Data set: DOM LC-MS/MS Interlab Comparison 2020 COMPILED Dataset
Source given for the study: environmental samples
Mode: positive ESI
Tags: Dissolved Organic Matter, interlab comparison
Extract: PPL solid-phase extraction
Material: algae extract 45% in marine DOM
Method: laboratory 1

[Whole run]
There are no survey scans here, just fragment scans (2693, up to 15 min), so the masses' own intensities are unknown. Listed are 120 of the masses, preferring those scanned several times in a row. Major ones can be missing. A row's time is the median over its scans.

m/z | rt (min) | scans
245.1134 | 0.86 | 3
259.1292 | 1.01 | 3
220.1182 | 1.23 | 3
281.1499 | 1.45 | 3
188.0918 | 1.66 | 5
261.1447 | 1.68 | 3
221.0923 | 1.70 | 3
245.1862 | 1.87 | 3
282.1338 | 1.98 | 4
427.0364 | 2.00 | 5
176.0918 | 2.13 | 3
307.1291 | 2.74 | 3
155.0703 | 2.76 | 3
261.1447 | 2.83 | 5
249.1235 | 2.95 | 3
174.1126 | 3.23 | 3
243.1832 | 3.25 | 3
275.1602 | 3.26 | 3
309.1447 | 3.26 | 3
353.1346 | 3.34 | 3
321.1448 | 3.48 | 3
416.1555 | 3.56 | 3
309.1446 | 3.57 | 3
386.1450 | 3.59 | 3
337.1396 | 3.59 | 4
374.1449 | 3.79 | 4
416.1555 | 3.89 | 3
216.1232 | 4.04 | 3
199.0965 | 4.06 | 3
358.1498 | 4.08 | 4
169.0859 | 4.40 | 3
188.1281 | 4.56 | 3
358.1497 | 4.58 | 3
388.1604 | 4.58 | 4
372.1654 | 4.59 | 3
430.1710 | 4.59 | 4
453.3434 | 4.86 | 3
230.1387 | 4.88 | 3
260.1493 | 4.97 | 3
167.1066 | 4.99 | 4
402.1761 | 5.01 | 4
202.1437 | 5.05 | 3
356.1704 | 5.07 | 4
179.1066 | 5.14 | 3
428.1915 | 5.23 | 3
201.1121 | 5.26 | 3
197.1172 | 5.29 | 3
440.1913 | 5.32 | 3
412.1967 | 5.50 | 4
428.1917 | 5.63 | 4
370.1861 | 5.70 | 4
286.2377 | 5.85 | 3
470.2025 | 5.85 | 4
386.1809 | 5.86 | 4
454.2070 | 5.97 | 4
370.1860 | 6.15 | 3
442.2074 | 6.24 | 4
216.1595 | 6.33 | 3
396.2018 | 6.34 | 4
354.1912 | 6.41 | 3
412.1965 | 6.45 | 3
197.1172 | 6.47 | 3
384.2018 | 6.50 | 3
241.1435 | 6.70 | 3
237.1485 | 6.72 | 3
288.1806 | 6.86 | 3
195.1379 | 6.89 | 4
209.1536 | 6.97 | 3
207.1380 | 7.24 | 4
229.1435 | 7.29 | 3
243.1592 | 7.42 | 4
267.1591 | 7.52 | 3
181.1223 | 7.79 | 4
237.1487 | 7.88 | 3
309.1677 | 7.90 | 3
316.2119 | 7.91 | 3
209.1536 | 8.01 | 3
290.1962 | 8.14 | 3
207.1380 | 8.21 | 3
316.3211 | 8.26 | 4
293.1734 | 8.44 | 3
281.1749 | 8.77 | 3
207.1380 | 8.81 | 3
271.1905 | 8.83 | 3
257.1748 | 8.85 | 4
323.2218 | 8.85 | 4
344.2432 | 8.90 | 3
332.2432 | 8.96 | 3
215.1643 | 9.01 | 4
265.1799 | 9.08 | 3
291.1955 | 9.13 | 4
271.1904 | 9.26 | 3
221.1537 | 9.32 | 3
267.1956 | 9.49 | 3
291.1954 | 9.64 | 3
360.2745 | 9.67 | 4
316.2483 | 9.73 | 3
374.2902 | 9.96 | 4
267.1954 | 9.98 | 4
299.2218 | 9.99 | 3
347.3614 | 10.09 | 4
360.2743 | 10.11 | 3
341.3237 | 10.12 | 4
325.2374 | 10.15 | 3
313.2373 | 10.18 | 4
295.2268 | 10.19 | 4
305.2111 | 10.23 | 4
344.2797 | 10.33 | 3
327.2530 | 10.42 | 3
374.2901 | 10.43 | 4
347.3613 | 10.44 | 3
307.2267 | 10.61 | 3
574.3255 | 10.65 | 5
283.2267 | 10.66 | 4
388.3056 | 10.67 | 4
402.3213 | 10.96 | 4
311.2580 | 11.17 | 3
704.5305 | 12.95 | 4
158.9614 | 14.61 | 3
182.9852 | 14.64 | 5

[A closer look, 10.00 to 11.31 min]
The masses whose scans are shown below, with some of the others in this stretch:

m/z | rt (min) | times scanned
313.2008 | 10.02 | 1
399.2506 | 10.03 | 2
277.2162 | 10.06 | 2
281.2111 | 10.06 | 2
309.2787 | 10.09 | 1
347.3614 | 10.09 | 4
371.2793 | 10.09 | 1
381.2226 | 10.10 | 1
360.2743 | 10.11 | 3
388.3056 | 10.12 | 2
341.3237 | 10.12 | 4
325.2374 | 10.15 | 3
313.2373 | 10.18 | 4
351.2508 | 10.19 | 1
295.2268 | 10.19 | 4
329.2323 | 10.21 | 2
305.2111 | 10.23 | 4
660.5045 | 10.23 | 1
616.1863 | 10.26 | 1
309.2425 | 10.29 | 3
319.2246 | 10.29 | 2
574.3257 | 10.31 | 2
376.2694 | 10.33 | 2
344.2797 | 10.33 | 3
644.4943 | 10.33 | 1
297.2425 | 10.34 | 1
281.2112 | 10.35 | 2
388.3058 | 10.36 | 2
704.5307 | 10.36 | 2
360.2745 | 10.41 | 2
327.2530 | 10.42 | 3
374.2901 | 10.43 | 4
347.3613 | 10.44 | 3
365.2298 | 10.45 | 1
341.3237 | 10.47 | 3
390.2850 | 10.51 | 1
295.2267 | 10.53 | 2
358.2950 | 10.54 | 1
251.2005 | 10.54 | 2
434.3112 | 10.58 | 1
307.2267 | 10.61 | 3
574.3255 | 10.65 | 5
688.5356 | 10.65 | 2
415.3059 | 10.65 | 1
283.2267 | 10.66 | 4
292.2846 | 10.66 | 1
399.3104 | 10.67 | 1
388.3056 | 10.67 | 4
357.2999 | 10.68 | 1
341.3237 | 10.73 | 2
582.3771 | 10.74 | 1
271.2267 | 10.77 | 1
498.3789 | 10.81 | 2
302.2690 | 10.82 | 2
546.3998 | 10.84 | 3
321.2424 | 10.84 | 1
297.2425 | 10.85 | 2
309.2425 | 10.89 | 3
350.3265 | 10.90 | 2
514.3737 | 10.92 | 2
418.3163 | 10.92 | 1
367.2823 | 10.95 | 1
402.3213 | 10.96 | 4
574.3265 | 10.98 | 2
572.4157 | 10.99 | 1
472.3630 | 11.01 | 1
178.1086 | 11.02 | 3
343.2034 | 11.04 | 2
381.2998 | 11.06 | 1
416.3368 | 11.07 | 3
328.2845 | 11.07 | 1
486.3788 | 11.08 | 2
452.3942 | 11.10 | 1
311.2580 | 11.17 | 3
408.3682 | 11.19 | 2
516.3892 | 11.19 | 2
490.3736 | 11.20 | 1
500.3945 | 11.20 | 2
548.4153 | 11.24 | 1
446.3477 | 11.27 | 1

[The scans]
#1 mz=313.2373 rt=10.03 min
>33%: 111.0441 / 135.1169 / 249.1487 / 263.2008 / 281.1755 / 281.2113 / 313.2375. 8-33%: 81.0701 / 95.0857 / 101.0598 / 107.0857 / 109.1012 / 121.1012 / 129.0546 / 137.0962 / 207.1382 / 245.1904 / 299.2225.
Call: Ion formula C18H33O4+; adduct and structure open. Confidence 1.00.
Annotated peaks:
  m/z 313.2375 precursor
  m/z 299.2225 C17H31O4+ loss of CH2
  m/z 281.2113 C17H29O3+ loss of CH4O
  m/z 263.2008 C17H27O2+
  m/z 245.1904 C17H25O+
  m/z 137.0962 C9H13O+
  m/z 135.1169 C10H15+
  m/z 129.0546 C6H9O3+
  m/z 111.0441 C6H7O2+
  m/z 109.1012 C8H13+
  m/z 107.0857 C8H11+
  m/z 101.0598 C5H9O2+
  m/z 95.0857 C7H11+
  m/z 81.0701 C6H9+

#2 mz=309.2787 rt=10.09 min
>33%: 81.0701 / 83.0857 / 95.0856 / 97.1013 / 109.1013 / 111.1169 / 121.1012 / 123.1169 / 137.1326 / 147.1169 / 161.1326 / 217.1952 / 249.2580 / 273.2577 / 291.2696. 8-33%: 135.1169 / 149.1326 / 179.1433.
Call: Ion formula C20H37O2+; adduct and structure open. Confidence 1.00.
Annotated peaks:
  m/z 273.2577 C20H33+ loss of 2 H2O
  m/z 249.2580 C18H33+ loss of C2H4O2
  m/z 179.1433 C12H19O+
  m/z 161.1326 C12H17+
  m/z 149.1326 C11H17+
  m/z 147.1169 C11H15+
  m/z 137.1326 C10H17+
  m/z 135.1169 C10H15+
  m/z 123.1169 C9H15+
  m/z 111.1169 C8H15+
  m/z 109.1013 C8H13+
  m/z 97.1013 C7H13+
  m/z 95.0856 C7H11+
  m/z 83.0857 C6H11+
  m/z 81.0701 C6H9+

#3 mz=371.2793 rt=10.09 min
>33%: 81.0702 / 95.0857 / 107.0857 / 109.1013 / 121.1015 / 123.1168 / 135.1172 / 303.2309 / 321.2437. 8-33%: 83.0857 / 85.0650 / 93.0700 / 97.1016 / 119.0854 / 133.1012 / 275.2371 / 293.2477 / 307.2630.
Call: Ion formula C21H39O5+; adduct and structure open. Confidence 1.00.
Annotated peaks:
  m/z 321.2437 C20H33O3+
  m/z 307.2630 C20H35O2+ loss of CH2O2 + H2O
  m/z 293.2477 C19H33O2+ loss of C2H6O3
  m/z 275.2371 C19H31O+
  m/z 135.1172 C10H15+
  m/z 133.1012 C10H13+
  m/z 123.1168 C9H15+
  m/z 119.0854 C9H11+
  m/z 109.1013 C8H13+
  m/z 107.0857 C8H11+
  m/z 97.1016 C7H13+
  m/z 95.0857 C7H11+
  m/z 93.0700 C7H9+
  m/z 85.0650 C5H9O+
  m/z 83.0857 C6H11+
  m/z 81.0702 C6H9+

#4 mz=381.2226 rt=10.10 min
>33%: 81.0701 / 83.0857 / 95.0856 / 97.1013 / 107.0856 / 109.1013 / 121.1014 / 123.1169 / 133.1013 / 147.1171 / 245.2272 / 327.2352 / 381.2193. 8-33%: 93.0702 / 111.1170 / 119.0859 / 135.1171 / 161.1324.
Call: By mass alone: 161.1324 C12H17+, 147.1171 C11H15+, 135.1171 C10H15+, 133.1013 C10H13+, 123.1169 C9H15+, 119.0859 C9H11+, 111.1170 C8H15+, 109.1013 C8H13+, 107.0856 C8H11+, 97.1013 C7H13+, 95.0856 C7H11+, 93.0702 C7H9+, 83.0857 C6H11+, 81.0701 C6H9+. Candidate ion formulas, none certain: C19H38ClO3S+ 0.09.

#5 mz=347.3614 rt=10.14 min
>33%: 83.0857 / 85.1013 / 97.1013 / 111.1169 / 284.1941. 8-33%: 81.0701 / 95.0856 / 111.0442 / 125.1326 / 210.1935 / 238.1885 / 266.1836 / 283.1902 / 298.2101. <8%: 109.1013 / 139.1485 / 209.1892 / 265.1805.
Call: By mass alone: 125.1326 C9H17+, 111.1169 C8H15+, 111.0442 C6H7O2+, 109.1013 C8H13+, 97.1013 C7H13+, 95.0856 C7H11+, 85.1013 C6H13+, 83.0857 C6H11+, 81.0701 C6H9+.

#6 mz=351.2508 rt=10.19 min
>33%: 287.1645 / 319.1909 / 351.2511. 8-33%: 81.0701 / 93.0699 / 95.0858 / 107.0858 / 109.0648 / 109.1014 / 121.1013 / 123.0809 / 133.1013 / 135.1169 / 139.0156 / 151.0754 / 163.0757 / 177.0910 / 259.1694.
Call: Tentative composition C19H36NaO4+. Confidence 0.59.
Annotated peaks:
  m/z 351.2511 precursor
  m/z 151.0754 C9H11O2+
  m/z 135.1169 C10H15+
  m/z 133.1013 C10H13+
  m/z 123.0809 C8H11O+
  m/z 109.1014 C8H13+
  m/z 109.0648 C7H9O+
  m/z 107.0858 C8H11+
  m/z 95.0858 C7H11+
  m/z 93.0699 C7H9+
  m/z 81.0701 C6H9+

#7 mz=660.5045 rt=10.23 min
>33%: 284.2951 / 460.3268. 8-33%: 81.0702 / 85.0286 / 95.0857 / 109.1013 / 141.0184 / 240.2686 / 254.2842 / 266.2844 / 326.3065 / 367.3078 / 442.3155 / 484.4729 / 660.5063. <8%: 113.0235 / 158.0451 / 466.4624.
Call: C36H70NO9+; most likely C36H69NO9 as [M+H]+. No structure assigned. Confidence 0.82.
Annotated peaks:
  m/z 660.5063 precursor
  m/z 484.4729 C30H62NO3+
  m/z 466.4624 C30H60NO2+
  m/z 460.3268 C24H46NO7+
  m/z 442.3155 C24H44NO6+
  m/z 326.3065 C20H40NO2+
  m/z 284.2951 C18H38NO+
  m/z 266.2844 C18H36N+
  m/z 254.2842 C17H36N+
  m/z 240.2686 C16H34N+
  m/z 158.0451 C6H8NO4+
  m/z 141.0184 C6H5O4+
  m/z 113.0235 C5H5O3+
  m/z 109.1013 C8H13+
  m/z 95.0857 C7H11+
  m/z 85.0286 C4H5O2+
  m/z 81.0702 C6H9+

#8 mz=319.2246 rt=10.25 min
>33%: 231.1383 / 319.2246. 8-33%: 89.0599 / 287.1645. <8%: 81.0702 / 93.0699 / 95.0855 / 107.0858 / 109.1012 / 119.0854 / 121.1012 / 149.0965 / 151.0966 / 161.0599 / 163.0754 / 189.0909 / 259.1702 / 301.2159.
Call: Tentative composition C18H32NaO3+. This ion alone may not settle the call.

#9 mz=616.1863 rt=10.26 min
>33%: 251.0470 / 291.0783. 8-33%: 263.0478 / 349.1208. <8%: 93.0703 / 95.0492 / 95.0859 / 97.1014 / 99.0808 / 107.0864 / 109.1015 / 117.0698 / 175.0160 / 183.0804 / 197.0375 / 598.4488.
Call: [M+NH4]+ of C30H32O9P2; a weak lead is CC(COP(=O)(Oc1ccccc1)Oc1ccccc1)OC(C)COP(=O)(Oc1ccccc1)Oc1ccccc1 or something close to it. Confidence 0.50. Class: Organic phosphoric acids and derivatives.
Ranked candidates for C30H32O9P2 [M+NH4]+:
  CC(COP(=O)(Oc1ccccc1)Oc1ccccc1)OC(C)COP(=O)(Oc1ccccc1)Oc1ccccc1 (0.11)
  O=P(OCCCOCCCOP(=O)(Oc1ccccc1)Oc1ccccc1)(Oc1ccccc1)Oc1ccccc1 (in silico) (0.08)
  CC(COCC(C)OP(=O)(Oc1ccccc1)Oc1ccccc1)OP(=O)(Oc1ccccc1)Oc1ccccc1 (in silico) (0.07)
  not listed (0.74)
Annotated peaks:
  m/z 349.1208 C18H22O5P+
  m/z 291.0783 C15H16O4P+
  m/z 263.0478 C13H12O4P+
  m/z 251.0470 C12H12O4P+
  m/z 109.1015 C8H13+
  m/z 99.0808 C6H11O+
  m/z 95.0859 C7H11+

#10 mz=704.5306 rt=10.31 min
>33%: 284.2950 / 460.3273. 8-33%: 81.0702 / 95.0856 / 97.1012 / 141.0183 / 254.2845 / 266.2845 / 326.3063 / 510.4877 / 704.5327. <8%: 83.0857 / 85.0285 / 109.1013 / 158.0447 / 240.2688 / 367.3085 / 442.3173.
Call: [M+H]+ of C38H73NO10; a weak lead is Alpha-Galactouronosylceramide II, CCCCCCCCCCCCCCCC(O)C(COC1OC(C(=O)O)C(O)C(O)C1O)NC(=O)C(O)CCCCCCCCCCCC or something close to it. Confidence 0.56.
Annotated peaks:
  m/z 704.5327 precursor
  m/z 510.4877 C32H64NO3+
  m/z 460.3273 C24H46NO7+
  m/z 442.3173 C24H44NO6+
  m/z 326.3063 C20H40NO2+
  m/z 284.2950 C18H38NO+
  m/z 266.2845 C18H36N+
  m/z 254.2845 C17H36N+
  m/z 240.2688 C16H34N+
  m/z 158.0447 C6H8NO4+
  m/z 141.0183 C6H5O4+
  m/z 109.1013 C8H13+
  m/z 97.1012 C7H13+
  m/z 95.0856 C7H11+
  m/z 85.0285 C4H5O2+
  m/z 83.0857 C6H11+
  m/z 81.0702 C6H9+

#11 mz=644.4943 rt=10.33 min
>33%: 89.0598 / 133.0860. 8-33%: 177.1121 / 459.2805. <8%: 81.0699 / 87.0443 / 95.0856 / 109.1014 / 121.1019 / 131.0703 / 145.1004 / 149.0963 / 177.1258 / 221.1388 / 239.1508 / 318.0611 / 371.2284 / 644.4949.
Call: C32H70NO11+; most likely C32H66O11 as [M+NH4]+. No structure assigned. Confidence 0.89. Class: Organooxygen compounds.
Ranked candidates for C32H66O11 [M+NH4]+:
  CCCCCCCCCCCCOCCOCCOCCOCCOCCOCCOCCOCCOCCOCCO (0.31)
  CC(C)CC(C)CC(CC(C)C)OCCOCCOCCOCCOCCOCCOCCOCCOCCOCCO (0.06)
  CCCCCCCCCCC(C)OCCOCCOCCOCCOCCOCCOCCOCCOCCOCCO (in silico) (0.04)
  not listed (0.59)
Annotated peaks:
  m/z 644.4949 precursor
  m/z 459.2805 C20H43O11+
  m/z 177.1121 C8H17O4+
  m/z 133.0860 C6H13O3+
  m/z 89.0598 C4H9O2+
  m/z 87.0443 C4H7O2+

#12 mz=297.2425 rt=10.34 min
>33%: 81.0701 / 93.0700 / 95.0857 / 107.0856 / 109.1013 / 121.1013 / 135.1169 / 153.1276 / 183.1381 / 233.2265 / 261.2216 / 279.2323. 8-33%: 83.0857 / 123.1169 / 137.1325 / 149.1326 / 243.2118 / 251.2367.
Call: Likely the lipid FA 18:2;O (C18H32O3, [M+H]+). Confidence 0.86.
Annotated peaks:
  m/z 279.2323 C18H31O2+ loss of H2O
  m/z 261.2216 C18H29O+ loss of 2 H2O
  m/z 251.2367 C17H31O+ loss of CH2O2
  m/z 243.2118 C18H27+ loss of 3 H2O
  m/z 233.2265 C17H29+ loss of CH2O2 + H2O
  m/z 183.1381 C11H19O2+
  m/z 153.1276 C10H17O+
  m/z 149.1326 C11H17+
  m/z 137.1325 C10H17+
  m/z 135.1169 C10H15+
  m/z 123.1169 C9H15+
  m/z 109.1013 C8H13+
  m/z 107.0856 C8H11+
  m/z 95.0857 C7H11+
  m/z 93.0700 C7H9+
  m/z 83.0857 C6H11+
  m/z 81.0701 C6H9+

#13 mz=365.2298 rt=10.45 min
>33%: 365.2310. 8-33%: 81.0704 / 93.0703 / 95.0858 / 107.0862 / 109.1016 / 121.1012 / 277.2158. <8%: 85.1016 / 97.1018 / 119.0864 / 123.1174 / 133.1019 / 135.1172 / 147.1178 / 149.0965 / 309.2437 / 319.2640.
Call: Tentative composition C19H34NaO5+. This ion alone may not settle the call. Confidence 0.78.
Annotated peaks:
  m/z 365.2310 precursor
  m/z 277.2158 C18H29O2+
  m/z 149.0965 C10H13O+
  m/z 147.1178 C11H15+
  m/z 135.1172 C10H15+
  m/z 133.1019 C10H13+
  m/z 123.1174 C9H15+
  m/z 119.0864 C9H11+
  m/z 109.1016 C8H13+
  m/z 107.0862 C8H11+
  m/z 97.1018 C7H13+
  m/z 95.0858 C7H11+
  m/z 93.0703 C7H9+
  m/z 85.1016 C6H13+
  m/z 81.0704 C6H9+

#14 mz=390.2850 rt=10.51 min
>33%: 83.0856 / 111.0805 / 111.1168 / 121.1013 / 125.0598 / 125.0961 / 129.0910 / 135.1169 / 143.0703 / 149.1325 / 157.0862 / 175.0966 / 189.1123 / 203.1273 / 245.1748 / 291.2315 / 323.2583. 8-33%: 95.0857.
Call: C20H40NO6+; most likely C20H36O6 as [M+NH4]+. No structure assigned. Confidence 0.87.
Annotated peaks:
  m/z 291.2315 C19H31O2+
  m/z 245.1748 C13H25O4+
  m/z 203.1273 C10H19O4+
  m/z 189.1123 C9H17O4+
  m/z 175.0966 C8H15O4+
  m/z 157.0862 C8H13O3+
  m/z 149.1325 C11H17+
  m/z 143.0703 C7H11O3+
  m/z 135.1169 C10H15+
  m/z 129.0910 C7H13O2+
  m/z 125.0961 C8H13O+
  m/z 125.0598 C7H9O2+
  m/z 111.1168 C8H15+
  m/z 111.0805 C7H11O+
  m/z 95.0857 C7H11+
  m/z 83.0856 C6H11+

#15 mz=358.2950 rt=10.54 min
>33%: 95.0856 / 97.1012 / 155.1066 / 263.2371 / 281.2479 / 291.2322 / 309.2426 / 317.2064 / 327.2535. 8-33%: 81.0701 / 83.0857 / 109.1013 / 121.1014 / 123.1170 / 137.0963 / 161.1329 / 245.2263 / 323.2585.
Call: Tentatively the lipid FA 19:2;O2 methyl ester (C20H36O4, [M+NH4]+). Confidence 0.51.
Annotated peaks:
  m/z 327.2535 C19H35O4+ loss of CH5N
  m/z 323.2585 C20H35O3+ loss of H2O + NH3
  m/z 309.2426 C19H33O3+
  m/z 291.2322 C19H31O2+
  m/z 281.2479 C18H33O2+ loss of C2H7NO2
  m/z 263.2371 C18H31O+
  m/z 245.2263 C18H29+
  m/z 161.1329 C12H17+
  m/z 155.1066 C9H15O2+
  m/z 137.0963 C9H13O+
  m/z 123.1170 C9H15+
  m/z 109.1013 C8H13+
  m/z 97.1012 C7H13+
  m/z 95.0856 C7H11+
  m/z 83.0857 C6H11+
  m/z 81.0701 C6H9+

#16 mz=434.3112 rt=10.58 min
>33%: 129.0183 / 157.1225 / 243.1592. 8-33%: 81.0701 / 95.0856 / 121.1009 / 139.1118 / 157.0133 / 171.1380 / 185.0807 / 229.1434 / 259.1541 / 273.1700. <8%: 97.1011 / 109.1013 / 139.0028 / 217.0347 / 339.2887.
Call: C22H44NO7+; most likely C22H40O7 as [M+NH4]+. No structure assigned. Confidence 0.87.
Annotated peaks:
  m/z 339.2887 C21H39O3+ loss of CH5NO4
  m/z 273.1700 C14H25O5+
  m/z 259.1541 C13H23O5+
  m/z 243.1592 C13H23O4+
  m/z 229.1434 C12H21O4+
  m/z 185.0807 C9H13O4+
  m/z 171.1380 C10H19O2+
  m/z 157.1225 C9H17O2+
  m/z 157.0133 C6H5O5+
  m/z 139.1118 C9H15O+
  m/z 129.0183 C5H5O4+
  m/z 109.1013 C8H13+
  m/z 97.1011 C7H13+
  m/z 95.0856 C7H11+
  m/z 81.0701 C6H9+

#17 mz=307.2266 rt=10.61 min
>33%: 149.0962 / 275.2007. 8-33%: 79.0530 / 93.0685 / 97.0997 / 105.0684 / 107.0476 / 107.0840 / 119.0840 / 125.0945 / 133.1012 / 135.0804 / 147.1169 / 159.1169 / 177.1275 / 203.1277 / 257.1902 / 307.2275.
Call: Tentative composition C19H31O3+. A better scan would help confirm this. Confidence 0.86.
Annotated peaks:
  m/z 307.2275 precursor
  m/z 275.2007 C18H27O2+ loss of CH4O
  m/z 257.1902 C18H25O+
  m/z 177.1275 C12H17O+
  m/z 159.1169 C12H15+
  m/z 149.0962 C10H13O+
  m/z 147.1169 C11H15+
  m/z 135.0804 C9H11O+
  m/z 133.1012 C10H13+

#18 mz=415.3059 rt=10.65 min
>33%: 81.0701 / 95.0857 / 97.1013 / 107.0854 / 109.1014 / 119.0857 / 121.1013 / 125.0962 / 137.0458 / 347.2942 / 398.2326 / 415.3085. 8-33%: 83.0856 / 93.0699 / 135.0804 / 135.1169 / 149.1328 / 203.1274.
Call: By mass alone: 149.1328 C11H17+, 137.0458 C5H5N4O+, 135.1169 C10H15+, 135.0804 C9H11O+, 125.0962 C8H13O+, 119.0857 C9H11+, 109.1014 C8H13+, 107.0854 C8H11+, 97.1013 C7H13+, 95.0857 C7H11+, 93.0699 C7H9+, 83.0856 C6H11+, 81.0701 C6H9+.

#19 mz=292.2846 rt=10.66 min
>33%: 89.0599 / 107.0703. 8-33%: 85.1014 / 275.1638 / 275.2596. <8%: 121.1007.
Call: [M+NH4]+ of C16H34O3; a weak lead is 2-(2-dodecoxyethoxy)ethanol, CCCCCCCCCCCCOCCOCCO or something close to it. Confidence 0.54. Class: Organooxygen compounds.
Annotated peaks:
  m/z 107.0703 C4H11O3+
  m/z 85.1014 C6H13+

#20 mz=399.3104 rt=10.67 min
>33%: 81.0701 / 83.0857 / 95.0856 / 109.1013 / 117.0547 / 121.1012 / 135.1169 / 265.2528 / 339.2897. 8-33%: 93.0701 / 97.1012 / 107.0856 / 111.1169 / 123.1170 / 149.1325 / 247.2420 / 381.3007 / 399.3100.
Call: Tentative composition C23H43O5+.
Annotated peaks:
  m/z 399.3100 precursor
  m/z 381.3007 C23H41O4+ loss of H2O
  m/z 339.2897 C21H39O3+ loss of C2H4O2
  m/z 265.2528 C18H33O+
  m/z 247.2420 C18H31+
  m/z 149.1325 C11H17+
  m/z 135.1169 C10H15+
  m/z 123.1170 C9H15+
  m/z 117.0547 C5H9O3+
  m/z 111.1169 C8H15+
  m/z 109.1013 C8H13+
  m/z 107.0856 C8H11+
  m/z 97.1012 C7H13+
  m/z 95.0856 C7H11+
  m/z 93.0701 C7H9+
  m/z 83.0857 C6H11+
  m/z 81.0701 C6H9+

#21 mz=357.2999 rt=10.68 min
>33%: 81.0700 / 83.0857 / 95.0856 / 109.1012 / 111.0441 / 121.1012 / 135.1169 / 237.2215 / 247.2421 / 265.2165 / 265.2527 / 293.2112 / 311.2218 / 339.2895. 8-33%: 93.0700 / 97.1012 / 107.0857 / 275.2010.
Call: Ion formula C21H41O4+; adduct and structure open. Confidence 1.00. Class: Glycerolipids.
Annotated peaks:
  m/z 339.2895 C21H39O3+ loss of H2O
  m/z 265.2527 C18H33O+ loss of C3H8O3
  m/z 247.2421 C18H31+
  m/z 237.2215 C16H29O+
  m/z 135.1169 C10H15+
  m/z 111.0441 C6H7O2+
  m/z 109.1012 C8H13+
  m/z 107.0857 C8H11+
  m/z 97.1012 C7H13+
  m/z 95.0856 C7H11+
  m/z 93.0700 C7H9+
  m/z 83.0857 C6H11+
  m/z 81.0700 C6H9+

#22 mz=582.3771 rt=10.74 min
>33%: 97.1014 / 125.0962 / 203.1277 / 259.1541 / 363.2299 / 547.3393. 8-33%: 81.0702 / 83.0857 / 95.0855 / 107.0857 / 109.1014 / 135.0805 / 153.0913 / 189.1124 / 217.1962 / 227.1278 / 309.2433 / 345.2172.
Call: Losses from the precursor: H2O + NH3 to 547.3393. Candidate ion formulas, none certain: C28H57NO9P+ 0.82. The first would be C28H56NO9P as [M+H]+. If C28H57NO9P+: assigned ions: 547.3393 C28H52O8P+, 363.2299 C18H36O5P+, 309.2433 C19H33O3+, 259.1541 C13H23O5+, 227.1278 C12H19O4+, 217.1962 C16H25+, 203.1277 C10H19O4+, 189.1124 C9H17O4+, 153.0913 C9H13O2+, 135.0805 C9H11O+, 125.0962 C8H13O+, 109.1014 C8H13+, 107.0857 C8H11+, 97.1014 C7H13+, 95.0855 C7H11+, 83.0857 C6H11+, 81.0702 C6H9+.

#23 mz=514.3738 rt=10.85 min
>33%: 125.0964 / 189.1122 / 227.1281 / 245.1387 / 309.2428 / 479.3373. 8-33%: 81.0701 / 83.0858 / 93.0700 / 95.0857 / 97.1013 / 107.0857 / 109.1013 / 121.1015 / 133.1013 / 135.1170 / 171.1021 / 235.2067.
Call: Tentative composition C28H52NO7+.
Annotated peaks:
  m/z 479.3373 C28H47O6+ loss of H2O + NH3
  m/z 309.2428 C19H33O3+
  m/z 245.1387 C12H21O5+
  m/z 235.2067 C16H27O+
  m/z 227.1281 C12H19O4+
  m/z 189.1122 C9H17O4+
  m/z 171.1021 C9H15O3+
  m/z 135.1170 C10H15+
  m/z 133.1013 C10H13+
  m/z 125.0964 C8H13O+
  m/z 109.1013 C8H13+
  m/z 107.0857 C8H11+
  m/z 97.1013 C7H13+
  m/z 95.0857 C7H11+
  m/z 93.0700 C7H9+
  m/z 83.0858 C6H11+
  m/z 81.0701 C6H9+

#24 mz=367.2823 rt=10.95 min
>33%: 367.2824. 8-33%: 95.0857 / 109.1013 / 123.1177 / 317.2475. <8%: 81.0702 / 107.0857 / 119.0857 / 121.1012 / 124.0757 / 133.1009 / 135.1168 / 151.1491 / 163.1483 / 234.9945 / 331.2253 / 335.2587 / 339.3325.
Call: C20H40NaO4+; most likely C20H40O4 as [M+Na]+. No structure assigned. This ion alone may not settle the call. Confidence 0.81.
Annotated peaks:
  m/z 367.2824 precursor
  m/z 163.1483 C12H19+
  m/z 151.1491 C11H19+
  m/z 135.1168 C10H15+
  m/z 133.1009 C10H13+
  m/z 123.1177 C9H15+
  m/z 119.0857 C9H11+
  m/z 109.1013 C8H13+
  m/z 107.0857 C8H11+
  m/z 95.0857 C7H11+
  m/z 81.0702 C6H9+

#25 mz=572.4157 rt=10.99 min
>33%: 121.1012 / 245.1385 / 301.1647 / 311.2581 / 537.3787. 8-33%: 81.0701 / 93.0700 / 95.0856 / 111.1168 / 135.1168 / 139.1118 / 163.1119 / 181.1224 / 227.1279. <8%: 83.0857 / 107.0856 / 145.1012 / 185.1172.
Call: Tentative composition C31H58NO8+.
Annotated peaks:
  m/z 537.3787 C31H53O7+ loss of H2O + NH3
  m/z 311.2581 C19H35O3+
  m/z 301.1647 C15H25O6+
  m/z 245.1385 C12H21O5+
  m/z 227.1279 C12H19O4+
  m/z 185.1172 C10H17O3+
  m/z 181.1224 C11H17O2+
  m/z 163.1119 C11H15O+
  m/z 145.1012 C11H13+
  m/z 139.1118 C9H15O+
  m/z 135.1168 C10H15+
  m/z 111.1168 C8H15+
  m/z 107.0856 C8H11+
  m/z 95.0856 C7H11+
  m/z 93.0700 C7H9+
  m/z 83.0857 C6H11+
  m/z 81.0701 C6H9+

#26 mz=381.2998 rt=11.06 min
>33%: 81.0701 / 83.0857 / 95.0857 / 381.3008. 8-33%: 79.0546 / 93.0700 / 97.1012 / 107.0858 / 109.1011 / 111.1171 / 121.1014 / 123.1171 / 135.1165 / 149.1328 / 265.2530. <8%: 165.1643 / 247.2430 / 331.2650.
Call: Tentative composition C23H41O4+.
Annotated peaks:
  m/z 381.3008 precursor
  m/z 265.2530 C18H33O+
  m/z 247.2430 C18H31+
  m/z 165.1643 C12H21+
  m/z 149.1328 C11H17+
  m/z 135.1165 C10H15+
  m/z 123.1171 C9H15+
  m/z 111.1171 C8H15+
  m/z 109.1011 C8H13+
  m/z 107.0858 C8H11+
  m/z 97.1012 C7H13+
  m/z 95.0857 C7H11+
  m/z 93.0700 C7H9+
  m/z 83.0857 C6H11+
  m/z 81.0701 C6H9+
  m/z 79.0546 C6H7+

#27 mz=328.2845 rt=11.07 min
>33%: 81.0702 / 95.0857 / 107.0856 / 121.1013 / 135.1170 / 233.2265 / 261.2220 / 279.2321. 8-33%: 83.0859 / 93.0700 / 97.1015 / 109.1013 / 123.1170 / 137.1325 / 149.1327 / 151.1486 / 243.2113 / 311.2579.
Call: C19H38NO3+; most likely C19H34O3 as [M+NH4]+. No structure assigned. Confidence 0.89.
Annotated peaks:
  m/z 311.2579 C19H35O3+ loss of NH3
  m/z 279.2321 C18H31O2+
  m/z 261.2220 C18H29O+
  m/z 243.2113 C18H27+
  m/z 233.2265 C17H29+
  m/z 151.1486 C11H19+
  m/z 149.1327 C11H17+
  m/z 137.1325 C10H17+
  m/z 135.1170 C10H15+
  m/z 123.1170 C9H15+
  m/z 109.1013 C8H13+
  m/z 107.0856 C8H11+
  m/z 97.1015 C7H13+
  m/z 95.0857 C7H11+
  m/z 93.0700 C7H9+
  m/z 83.0859 C6H11+
  m/z 81.0702 C6H9+

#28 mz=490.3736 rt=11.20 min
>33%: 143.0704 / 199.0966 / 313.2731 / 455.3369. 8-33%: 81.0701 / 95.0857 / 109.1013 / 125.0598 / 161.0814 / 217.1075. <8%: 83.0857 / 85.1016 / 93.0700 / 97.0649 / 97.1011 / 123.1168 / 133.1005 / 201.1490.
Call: [M+NH4]+ of C26H48O7; a weak lead is CCCCCCCCCCCC(=O)OC(CO)COC(=O)CCCCCCCC(=O)OCC or something close to it. Confidence 0.52. Class: Glycerolipids.
Annotated peaks:
  m/z 455.3369 C26H47O6+ loss of H2O + NH3
  m/z 313.2731 C19H37O3+
  m/z 217.1075 C10H17O5+
  m/z 201.1490 C11H21O3+
  m/z 199.0966 C10H15O4+
  m/z 161.0814 C7H13O4+
  m/z 143.0704 C7H11O3+
  m/z 133.1005 C10H13+
  m/z 125.0598 C7H9O2+
  m/z 123.1168 C9H15+
  m/z 109.1013 C8H13+
  m/z 97.1011 C7H13+
  m/z 97.0649 C6H9O+
  m/z 95.0857 C7H11+
  m/z 93.0700 C7H9+
  m/z 85.1016 C6H13+
  m/z 83.0857 C6H11+
  m/z 81.0701 C6H9+

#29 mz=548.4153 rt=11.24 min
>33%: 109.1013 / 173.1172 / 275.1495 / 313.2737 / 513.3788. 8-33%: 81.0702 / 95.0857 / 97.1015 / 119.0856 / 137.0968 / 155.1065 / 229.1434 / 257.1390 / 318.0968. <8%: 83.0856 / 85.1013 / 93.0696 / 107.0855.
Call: Tentative composition C29H58NO8+. This ion alone may not settle the call. Confidence 0.64.
Annotated peaks:
  m/z 513.3788 C29H53O7+ loss of H2O + NH3
  m/z 313.2737 C19H37O3+
  m/z 275.1495 C13H23O6+
  m/z 257.1390 C13H21O5+
  m/z 229.1434 C12H21O4+
  m/z 173.1172 C9H17O3+
  m/z 155.1065 C9H15O2+
  m/z 137.0968 C9H13O+
  m/z 119.0856 C9H11+
  m/z 109.1013 C8H13+
  m/z 107.0855 C8H11+
  m/z 97.1015 C7H13+
  m/z 95.0857 C7H11+
  m/z 93.0696 C7H9+
  m/z 85.1013 C6H13+
  m/z 83.0856 C6H11+
  m/z 81.0702 C6H9+

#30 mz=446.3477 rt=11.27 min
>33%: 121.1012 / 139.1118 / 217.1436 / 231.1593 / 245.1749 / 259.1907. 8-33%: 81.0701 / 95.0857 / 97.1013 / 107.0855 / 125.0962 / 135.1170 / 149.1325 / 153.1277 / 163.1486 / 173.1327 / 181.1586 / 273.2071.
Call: C24H48NO6+; most likely C24H44O6 as [M+NH4]+. No structure assigned. Confidence 0.86. Class: Fatty Acyls.
Annotated peaks:
  m/z 273.2071 C15H29O4+
  m/z 259.1907 C14H27O4+
  m/z 245.1749 C13H25O4+
  m/z 231.1593 C12H23O4+
  m/z 217.1436 C11H21O4+
  m/z 181.1586 C12H21O+
  m/z 173.1327 C13H17+
  m/z 163.1486 C12H19+
  m/z 153.1277 C10H17O+
  m/z 149.1325 C11H17+
  m/z 139.1118 C9H15O+
  m/z 135.1170 C10H15+
  m/z 125.0962 C8H13O+
  m/z 107.0855 C8H11+
  m/z 97.1013 C7H13+
  m/z 95.0857 C7H11+
  m/z 81.0701 C6H9+

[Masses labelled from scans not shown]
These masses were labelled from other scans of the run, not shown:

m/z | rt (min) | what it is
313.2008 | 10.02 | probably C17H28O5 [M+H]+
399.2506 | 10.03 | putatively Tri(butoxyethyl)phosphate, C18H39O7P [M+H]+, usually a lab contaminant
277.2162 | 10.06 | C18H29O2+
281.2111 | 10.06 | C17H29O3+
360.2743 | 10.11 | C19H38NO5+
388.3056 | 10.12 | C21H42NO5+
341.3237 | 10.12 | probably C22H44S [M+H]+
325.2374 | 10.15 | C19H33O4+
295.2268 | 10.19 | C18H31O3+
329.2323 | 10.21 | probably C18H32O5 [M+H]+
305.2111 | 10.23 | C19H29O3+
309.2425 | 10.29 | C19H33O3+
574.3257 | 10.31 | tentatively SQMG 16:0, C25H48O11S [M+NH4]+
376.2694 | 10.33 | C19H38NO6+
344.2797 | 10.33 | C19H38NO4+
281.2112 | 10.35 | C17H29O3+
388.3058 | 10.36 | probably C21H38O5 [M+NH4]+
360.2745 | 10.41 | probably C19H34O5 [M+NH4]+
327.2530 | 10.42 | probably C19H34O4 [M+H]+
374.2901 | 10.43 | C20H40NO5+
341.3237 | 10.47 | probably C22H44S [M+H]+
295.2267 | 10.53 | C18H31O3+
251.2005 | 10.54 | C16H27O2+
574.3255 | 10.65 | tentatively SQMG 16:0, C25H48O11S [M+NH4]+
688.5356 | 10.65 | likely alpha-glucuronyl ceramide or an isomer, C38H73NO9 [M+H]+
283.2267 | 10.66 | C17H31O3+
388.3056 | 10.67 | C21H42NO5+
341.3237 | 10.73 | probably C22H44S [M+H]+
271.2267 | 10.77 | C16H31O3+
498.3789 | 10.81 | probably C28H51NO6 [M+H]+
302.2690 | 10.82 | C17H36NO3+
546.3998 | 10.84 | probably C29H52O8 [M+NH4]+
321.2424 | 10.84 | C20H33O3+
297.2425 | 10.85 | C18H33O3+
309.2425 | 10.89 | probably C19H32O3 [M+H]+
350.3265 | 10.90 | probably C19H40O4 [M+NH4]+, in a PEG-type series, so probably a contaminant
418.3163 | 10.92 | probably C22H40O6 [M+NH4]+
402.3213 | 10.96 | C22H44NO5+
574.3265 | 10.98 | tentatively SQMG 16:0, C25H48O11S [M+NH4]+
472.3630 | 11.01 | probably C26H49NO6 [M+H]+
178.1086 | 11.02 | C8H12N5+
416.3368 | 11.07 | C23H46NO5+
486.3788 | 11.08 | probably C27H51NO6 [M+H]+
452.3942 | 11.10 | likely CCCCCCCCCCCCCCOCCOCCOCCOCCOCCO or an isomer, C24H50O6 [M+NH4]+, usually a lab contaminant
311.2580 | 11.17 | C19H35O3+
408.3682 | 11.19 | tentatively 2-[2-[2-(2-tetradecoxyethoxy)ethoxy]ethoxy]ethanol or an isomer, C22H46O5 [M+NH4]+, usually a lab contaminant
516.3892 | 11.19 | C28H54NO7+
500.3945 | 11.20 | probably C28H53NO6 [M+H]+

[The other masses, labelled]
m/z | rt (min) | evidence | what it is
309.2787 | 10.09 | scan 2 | C20H37O2+
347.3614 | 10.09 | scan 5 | no label
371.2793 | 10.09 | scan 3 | C21H39O5+
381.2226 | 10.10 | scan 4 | no label
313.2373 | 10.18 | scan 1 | C18H33O4+
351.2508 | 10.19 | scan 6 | tentatively C19H36NaO4+
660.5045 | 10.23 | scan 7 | probably C36H69NO9 [M+H]+
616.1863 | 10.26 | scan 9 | tentatively CC(COP(=O)(Oc1ccccc1)Oc1ccccc1)OC(C)COP(=O)(Oc1ccccc1)Oc1ccccc1 or an isomer, C30H32O9P2 [M+NH4]+, usually a lab contaminant
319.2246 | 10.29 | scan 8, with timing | probably [M+Na]+ of the molecule that gives 297.2425 (likely FA 18:2;O)
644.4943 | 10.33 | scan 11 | probably C32H66O11 [M+NH4]+, in a PEG-type series, so probably a contaminant
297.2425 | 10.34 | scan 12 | likely FA 18:2;O, C18H32O3 [M+H]+
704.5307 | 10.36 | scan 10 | tentatively Alpha-Galactouronosylceramide II or an isomer, C38H73NO10 [M+H]+
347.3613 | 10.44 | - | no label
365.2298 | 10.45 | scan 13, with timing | probably [M+Na]+ of the molecule that gives 360.2745 (C19H34O5)
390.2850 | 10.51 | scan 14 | probably C20H36O6 [M+NH4]+
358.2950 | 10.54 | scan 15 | tentatively FA 19:2;O2 methyl ester, C20H36O4 [M+NH4]+
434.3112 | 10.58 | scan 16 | probably C22H40O7 [M+NH4]+
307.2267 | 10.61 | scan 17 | tentatively C19H31O3+
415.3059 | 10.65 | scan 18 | no label
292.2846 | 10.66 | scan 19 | tentatively 2-(2-dodecoxyethoxy)ethanol or an isomer, C16H34O3 [M+NH4]+, usually a lab contaminant
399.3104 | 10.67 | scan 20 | tentatively C23H43O5+
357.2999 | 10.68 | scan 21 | C21H41O4+
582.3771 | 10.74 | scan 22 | no label
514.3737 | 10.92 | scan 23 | tentatively C28H52NO7+
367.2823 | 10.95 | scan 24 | probably C20H40O4 [M+Na]+
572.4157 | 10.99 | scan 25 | tentatively C31H58NO8+
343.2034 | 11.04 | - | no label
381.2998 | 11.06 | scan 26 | tentatively C23H41O4+
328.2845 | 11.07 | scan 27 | probably C19H34O3 [M+NH4]+
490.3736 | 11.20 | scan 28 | tentatively CCCCCCCCCCCC(=O)OC(CO)COC(=O)CCCCCCCC(=O)OCC or an isomer, C26H48O7 [M+NH4]+
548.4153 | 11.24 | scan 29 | tentatively C29H58NO8+
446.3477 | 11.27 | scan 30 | probably C24H44O6 [M+NH4]+

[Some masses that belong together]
- At 10.34 min, 2 masses probably come from one molecule, likely FA 18:2;O (C18H32O3): 297.2425 [M+H]+ and 319.2246 [M+Na]+.
- At 10.41 min, 2 masses probably come from one molecule, C19H34O5: 360.2745 [M+NH4]+ and 365.2298 [M+Na]+.